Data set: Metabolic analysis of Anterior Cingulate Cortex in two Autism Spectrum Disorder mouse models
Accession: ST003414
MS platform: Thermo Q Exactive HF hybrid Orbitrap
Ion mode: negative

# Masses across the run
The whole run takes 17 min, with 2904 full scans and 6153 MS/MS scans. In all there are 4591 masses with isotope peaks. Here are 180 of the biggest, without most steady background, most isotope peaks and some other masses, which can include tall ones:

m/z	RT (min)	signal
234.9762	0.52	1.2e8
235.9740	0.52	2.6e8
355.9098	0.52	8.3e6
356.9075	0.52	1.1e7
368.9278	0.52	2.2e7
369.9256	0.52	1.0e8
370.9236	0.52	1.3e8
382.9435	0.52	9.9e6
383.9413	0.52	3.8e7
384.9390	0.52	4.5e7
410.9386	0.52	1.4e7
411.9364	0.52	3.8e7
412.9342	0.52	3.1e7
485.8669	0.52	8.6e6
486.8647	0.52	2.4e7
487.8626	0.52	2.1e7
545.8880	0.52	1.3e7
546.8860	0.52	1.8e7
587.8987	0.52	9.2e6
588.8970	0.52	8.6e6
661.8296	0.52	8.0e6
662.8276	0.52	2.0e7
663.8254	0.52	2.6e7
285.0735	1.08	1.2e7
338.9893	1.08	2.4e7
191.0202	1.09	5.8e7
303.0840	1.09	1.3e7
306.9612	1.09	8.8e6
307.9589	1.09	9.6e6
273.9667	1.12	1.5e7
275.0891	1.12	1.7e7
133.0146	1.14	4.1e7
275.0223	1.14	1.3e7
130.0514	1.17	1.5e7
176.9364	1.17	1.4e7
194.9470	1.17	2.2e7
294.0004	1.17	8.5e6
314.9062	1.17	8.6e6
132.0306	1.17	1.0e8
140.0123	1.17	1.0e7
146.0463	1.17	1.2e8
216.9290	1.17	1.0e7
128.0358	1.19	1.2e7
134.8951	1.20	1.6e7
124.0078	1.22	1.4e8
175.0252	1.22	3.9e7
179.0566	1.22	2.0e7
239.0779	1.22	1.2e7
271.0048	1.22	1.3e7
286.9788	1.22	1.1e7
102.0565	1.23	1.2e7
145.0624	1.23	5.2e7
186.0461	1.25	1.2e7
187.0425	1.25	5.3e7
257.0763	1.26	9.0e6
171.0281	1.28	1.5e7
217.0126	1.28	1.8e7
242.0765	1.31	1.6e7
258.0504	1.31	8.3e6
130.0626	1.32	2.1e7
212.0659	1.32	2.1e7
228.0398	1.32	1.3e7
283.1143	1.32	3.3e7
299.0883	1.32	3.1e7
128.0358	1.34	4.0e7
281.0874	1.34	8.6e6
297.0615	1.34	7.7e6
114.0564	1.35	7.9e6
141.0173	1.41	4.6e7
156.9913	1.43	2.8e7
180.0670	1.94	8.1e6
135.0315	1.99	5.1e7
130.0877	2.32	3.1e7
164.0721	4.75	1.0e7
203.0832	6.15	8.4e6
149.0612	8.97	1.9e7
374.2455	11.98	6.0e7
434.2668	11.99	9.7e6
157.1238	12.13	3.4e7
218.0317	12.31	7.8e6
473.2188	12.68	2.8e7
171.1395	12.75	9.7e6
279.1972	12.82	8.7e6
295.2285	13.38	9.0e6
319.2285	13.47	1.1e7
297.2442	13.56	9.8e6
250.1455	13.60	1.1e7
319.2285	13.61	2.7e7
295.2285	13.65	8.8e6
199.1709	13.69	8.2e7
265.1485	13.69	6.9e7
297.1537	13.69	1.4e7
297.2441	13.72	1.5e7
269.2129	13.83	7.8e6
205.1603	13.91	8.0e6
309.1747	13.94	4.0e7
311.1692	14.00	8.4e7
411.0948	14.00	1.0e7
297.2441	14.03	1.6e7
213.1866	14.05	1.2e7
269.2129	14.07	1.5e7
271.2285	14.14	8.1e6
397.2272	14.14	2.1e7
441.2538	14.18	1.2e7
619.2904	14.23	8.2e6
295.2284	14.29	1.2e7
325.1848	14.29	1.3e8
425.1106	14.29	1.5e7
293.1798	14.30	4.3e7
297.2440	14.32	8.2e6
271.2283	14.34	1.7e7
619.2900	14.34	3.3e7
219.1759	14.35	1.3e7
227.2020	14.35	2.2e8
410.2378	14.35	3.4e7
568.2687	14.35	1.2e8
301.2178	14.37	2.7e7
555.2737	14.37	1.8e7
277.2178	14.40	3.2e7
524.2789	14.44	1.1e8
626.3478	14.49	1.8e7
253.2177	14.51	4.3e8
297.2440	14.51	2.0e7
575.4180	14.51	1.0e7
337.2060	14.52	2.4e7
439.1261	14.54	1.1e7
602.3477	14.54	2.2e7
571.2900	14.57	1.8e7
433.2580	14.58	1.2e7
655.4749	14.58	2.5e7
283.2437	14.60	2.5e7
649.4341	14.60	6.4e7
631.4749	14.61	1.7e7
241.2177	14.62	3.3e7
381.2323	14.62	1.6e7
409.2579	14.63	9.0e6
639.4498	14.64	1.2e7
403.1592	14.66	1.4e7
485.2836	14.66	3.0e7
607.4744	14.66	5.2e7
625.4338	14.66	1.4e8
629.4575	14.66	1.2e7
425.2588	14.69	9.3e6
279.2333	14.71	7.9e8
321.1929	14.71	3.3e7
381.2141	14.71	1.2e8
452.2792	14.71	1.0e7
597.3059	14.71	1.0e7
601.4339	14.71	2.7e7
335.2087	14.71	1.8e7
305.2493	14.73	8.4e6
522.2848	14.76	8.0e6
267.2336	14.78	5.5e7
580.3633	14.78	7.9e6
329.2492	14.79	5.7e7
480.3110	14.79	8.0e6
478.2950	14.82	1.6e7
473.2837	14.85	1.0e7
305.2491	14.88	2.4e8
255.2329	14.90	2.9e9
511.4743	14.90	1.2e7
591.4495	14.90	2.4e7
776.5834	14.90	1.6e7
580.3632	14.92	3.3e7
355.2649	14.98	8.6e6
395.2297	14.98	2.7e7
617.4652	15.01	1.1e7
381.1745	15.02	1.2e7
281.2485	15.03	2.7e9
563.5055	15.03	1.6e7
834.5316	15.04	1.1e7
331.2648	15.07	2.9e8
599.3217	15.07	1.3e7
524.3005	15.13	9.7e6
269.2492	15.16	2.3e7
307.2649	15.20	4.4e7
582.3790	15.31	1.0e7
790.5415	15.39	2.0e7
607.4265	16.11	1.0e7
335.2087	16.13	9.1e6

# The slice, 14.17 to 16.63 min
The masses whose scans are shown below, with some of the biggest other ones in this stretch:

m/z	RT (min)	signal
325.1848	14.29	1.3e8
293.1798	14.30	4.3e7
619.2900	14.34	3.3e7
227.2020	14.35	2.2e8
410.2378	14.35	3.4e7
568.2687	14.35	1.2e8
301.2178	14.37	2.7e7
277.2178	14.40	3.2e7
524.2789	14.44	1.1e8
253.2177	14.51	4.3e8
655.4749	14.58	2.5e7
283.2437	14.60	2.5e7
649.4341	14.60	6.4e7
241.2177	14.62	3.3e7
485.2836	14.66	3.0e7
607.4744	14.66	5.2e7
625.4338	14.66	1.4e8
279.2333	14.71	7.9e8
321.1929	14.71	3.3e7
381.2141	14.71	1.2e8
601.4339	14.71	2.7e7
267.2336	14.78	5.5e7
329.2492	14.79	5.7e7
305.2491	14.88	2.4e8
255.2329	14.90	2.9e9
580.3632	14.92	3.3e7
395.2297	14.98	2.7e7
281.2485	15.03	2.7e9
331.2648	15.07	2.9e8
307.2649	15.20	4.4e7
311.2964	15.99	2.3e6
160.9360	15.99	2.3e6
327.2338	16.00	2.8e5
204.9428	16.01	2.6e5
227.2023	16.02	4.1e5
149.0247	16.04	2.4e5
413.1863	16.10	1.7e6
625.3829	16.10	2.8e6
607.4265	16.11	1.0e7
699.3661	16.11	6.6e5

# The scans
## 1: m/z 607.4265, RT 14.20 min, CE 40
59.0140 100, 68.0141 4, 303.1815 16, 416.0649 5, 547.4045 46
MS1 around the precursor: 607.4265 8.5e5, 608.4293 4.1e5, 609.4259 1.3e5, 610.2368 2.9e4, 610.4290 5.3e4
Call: Mass differences fit C2H4O2 to 547.4045. No confident formula. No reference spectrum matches.

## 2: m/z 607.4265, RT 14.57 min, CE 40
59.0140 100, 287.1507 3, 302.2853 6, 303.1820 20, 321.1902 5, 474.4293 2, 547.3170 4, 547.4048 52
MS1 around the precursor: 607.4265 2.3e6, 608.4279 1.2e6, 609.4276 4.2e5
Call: Mass differences fit C2H4O2 to 547.4048. Ranked ion formulas (unconfirmed): C32H63O8S-, score 0.83. Under C32H63O8S-: assigned ions: 547.4048 C30H59O6S-, 321.1902 C19H29O2S-, 303.1820 C15H27O6-, 59.0140 C2H3O2-. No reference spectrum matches.

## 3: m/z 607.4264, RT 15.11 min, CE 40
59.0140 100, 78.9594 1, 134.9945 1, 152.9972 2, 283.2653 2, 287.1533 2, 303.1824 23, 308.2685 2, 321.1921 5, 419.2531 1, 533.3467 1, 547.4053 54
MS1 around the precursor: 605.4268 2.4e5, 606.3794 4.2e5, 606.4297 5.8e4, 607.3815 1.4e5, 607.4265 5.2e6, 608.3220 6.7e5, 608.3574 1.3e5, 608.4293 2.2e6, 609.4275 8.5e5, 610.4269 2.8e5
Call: Mass differences fit C2H4O2 to 547.4053. No confident formula. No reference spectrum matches.

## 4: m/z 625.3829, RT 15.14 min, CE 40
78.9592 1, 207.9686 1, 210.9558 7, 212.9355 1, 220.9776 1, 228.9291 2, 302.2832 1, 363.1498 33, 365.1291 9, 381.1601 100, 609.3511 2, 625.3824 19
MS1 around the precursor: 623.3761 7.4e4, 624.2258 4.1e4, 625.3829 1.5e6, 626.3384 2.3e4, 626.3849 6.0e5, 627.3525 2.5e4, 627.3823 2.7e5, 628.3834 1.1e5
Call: Ranked ion formulas (unconfirmed): C31H61O8S2-, score 0.84. The first would be C31H62O8S2 as [M-H]-. Under C31H61O8S2-: peaks explained: 381.1601 C16H29O8S-, 365.1291 C15H25O8S-, 363.1498 C16H27O7S-, 210.9558 C4H3O8S-. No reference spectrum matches.

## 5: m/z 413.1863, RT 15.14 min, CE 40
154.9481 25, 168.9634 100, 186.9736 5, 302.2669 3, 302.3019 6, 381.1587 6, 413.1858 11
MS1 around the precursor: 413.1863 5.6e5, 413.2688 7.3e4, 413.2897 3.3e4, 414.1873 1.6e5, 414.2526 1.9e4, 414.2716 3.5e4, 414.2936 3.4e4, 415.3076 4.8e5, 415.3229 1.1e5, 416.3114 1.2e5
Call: Ranked ion formulas (unconfirmed): C17H33O9S-, score 0.09. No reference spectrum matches.

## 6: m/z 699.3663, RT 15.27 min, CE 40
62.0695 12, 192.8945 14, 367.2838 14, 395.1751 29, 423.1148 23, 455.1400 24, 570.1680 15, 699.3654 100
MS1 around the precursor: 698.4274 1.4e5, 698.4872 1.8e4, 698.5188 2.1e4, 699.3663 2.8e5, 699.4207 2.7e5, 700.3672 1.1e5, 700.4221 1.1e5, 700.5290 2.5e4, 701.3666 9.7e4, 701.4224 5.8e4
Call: C40H46F3N6O2- fits the precursor's mass; [M-H]- of C40H47F3N6O2. Structure not assigned.
Peak assignments:
395.1751 = C24H22F3N2-
423.1148 = C24H14FN5O2-•
455.1400 = C28H18F3N2O-
699.3654 = precursor

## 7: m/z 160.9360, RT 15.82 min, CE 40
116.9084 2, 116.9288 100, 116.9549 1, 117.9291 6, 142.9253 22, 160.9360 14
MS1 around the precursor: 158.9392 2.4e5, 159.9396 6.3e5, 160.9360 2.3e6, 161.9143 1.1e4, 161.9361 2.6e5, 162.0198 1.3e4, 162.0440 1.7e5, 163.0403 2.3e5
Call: Likely inorganic or metal-containing ion. Estimated probability 0.80.

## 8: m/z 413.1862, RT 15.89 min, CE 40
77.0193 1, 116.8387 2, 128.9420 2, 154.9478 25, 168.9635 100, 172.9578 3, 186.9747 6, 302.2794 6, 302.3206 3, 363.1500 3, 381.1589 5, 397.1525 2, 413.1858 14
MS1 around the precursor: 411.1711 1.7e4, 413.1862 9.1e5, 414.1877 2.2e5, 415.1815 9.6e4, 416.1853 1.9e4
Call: Ranked ion formulas (unconfirmed): C17H33O9S-, score 0.20. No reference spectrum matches.

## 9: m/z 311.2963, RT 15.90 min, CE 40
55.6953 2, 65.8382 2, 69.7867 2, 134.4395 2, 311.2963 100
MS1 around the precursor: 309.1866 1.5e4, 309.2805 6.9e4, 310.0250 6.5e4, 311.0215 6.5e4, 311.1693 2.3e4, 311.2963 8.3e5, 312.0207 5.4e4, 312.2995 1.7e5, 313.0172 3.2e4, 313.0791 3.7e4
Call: Best ion formula, uncertain: C20H39O2-. A better scan would help confirm this.

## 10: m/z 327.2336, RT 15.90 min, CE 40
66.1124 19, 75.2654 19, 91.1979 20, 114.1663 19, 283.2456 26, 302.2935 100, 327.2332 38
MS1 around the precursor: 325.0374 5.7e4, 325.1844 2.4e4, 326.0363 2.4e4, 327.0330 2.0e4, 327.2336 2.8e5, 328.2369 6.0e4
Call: Ion formula C22H31O2-; adduct and structure open. A better scan would help confirm this. Much of the strong signal is not assigned to this ion.

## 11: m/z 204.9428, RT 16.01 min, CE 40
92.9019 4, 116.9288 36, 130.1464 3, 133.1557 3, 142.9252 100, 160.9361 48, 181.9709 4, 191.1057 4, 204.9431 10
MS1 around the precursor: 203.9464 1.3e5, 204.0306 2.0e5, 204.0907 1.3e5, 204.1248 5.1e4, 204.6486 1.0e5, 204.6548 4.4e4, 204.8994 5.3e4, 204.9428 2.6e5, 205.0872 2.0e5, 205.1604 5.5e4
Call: Likely inorganic or metal-containing ion. Estimated probability 0.80. The spectrum may be mixed.

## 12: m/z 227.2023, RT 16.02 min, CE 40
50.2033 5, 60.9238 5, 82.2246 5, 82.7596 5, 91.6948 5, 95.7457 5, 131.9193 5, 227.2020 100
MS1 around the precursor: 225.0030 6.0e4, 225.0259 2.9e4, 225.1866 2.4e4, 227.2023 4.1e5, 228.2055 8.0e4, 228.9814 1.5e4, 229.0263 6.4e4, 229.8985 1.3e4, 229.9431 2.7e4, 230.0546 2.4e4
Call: Best ion formula, uncertain: C14H27O2-. A better scan would help confirm this.

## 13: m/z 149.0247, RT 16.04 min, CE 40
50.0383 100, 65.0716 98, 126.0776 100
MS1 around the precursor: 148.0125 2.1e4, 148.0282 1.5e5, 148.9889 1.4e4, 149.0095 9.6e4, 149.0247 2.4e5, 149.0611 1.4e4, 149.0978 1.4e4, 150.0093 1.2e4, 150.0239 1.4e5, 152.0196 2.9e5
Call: Ion formula C8H5O3-; adduct and structure open.

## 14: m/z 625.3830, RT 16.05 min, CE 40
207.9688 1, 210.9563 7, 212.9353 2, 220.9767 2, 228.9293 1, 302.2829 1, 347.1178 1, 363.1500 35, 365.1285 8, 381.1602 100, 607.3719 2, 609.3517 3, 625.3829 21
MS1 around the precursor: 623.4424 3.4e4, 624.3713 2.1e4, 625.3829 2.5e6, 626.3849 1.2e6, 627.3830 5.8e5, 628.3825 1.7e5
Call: Ranked ion formulas (unconfirmed): C31H61O8S2-, score 0.14. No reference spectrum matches.

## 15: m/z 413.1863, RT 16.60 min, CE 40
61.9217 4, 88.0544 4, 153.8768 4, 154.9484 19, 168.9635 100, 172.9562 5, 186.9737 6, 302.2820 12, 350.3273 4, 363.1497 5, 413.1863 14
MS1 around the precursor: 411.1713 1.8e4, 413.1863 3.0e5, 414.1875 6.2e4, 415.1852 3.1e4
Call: Ranked ion formulas (unconfirmed): C17H33O9S-, score 0.12. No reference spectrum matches.

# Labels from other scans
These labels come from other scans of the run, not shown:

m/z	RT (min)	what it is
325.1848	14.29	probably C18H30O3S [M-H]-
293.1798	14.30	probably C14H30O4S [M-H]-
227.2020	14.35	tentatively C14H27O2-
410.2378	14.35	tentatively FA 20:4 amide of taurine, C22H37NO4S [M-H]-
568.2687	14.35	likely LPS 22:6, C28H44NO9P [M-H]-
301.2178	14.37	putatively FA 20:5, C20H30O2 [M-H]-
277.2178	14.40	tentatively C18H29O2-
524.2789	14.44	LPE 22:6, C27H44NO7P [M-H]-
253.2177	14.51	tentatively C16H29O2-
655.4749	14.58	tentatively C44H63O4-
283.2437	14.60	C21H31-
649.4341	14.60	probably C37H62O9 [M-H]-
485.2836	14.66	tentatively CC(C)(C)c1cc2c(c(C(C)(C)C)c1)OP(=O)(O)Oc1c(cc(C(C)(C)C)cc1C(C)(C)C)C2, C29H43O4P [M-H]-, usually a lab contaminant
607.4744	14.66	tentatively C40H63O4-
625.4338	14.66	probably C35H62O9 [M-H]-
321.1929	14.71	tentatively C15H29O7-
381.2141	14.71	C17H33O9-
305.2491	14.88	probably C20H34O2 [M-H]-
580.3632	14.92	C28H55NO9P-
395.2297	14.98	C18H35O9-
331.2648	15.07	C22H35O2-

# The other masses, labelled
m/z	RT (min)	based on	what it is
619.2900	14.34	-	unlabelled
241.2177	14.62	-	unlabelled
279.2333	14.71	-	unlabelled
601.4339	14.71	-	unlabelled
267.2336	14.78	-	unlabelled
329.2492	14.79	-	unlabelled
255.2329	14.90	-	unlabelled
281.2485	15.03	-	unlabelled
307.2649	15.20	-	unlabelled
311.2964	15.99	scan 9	tentatively C20H39O2-
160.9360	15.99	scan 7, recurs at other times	probably an inorganic or metal-containing ion (perhaps background, or a peak's tail)
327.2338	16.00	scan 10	probably C22H31O2- (the spectrum may be mixed)
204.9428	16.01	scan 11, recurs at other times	probably an inorganic or metal-containing ion (perhaps background, or a peak's tail)
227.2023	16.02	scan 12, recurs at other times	tentatively C14H27O2- (perhaps background, or a peak's tail)
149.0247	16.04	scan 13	probably C8H5O3-
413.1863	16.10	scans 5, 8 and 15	unlabelled
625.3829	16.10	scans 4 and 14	unlabelled
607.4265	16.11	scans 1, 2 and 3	unlabelled
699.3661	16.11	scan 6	probably C40H47F3N6O2 [M-H]-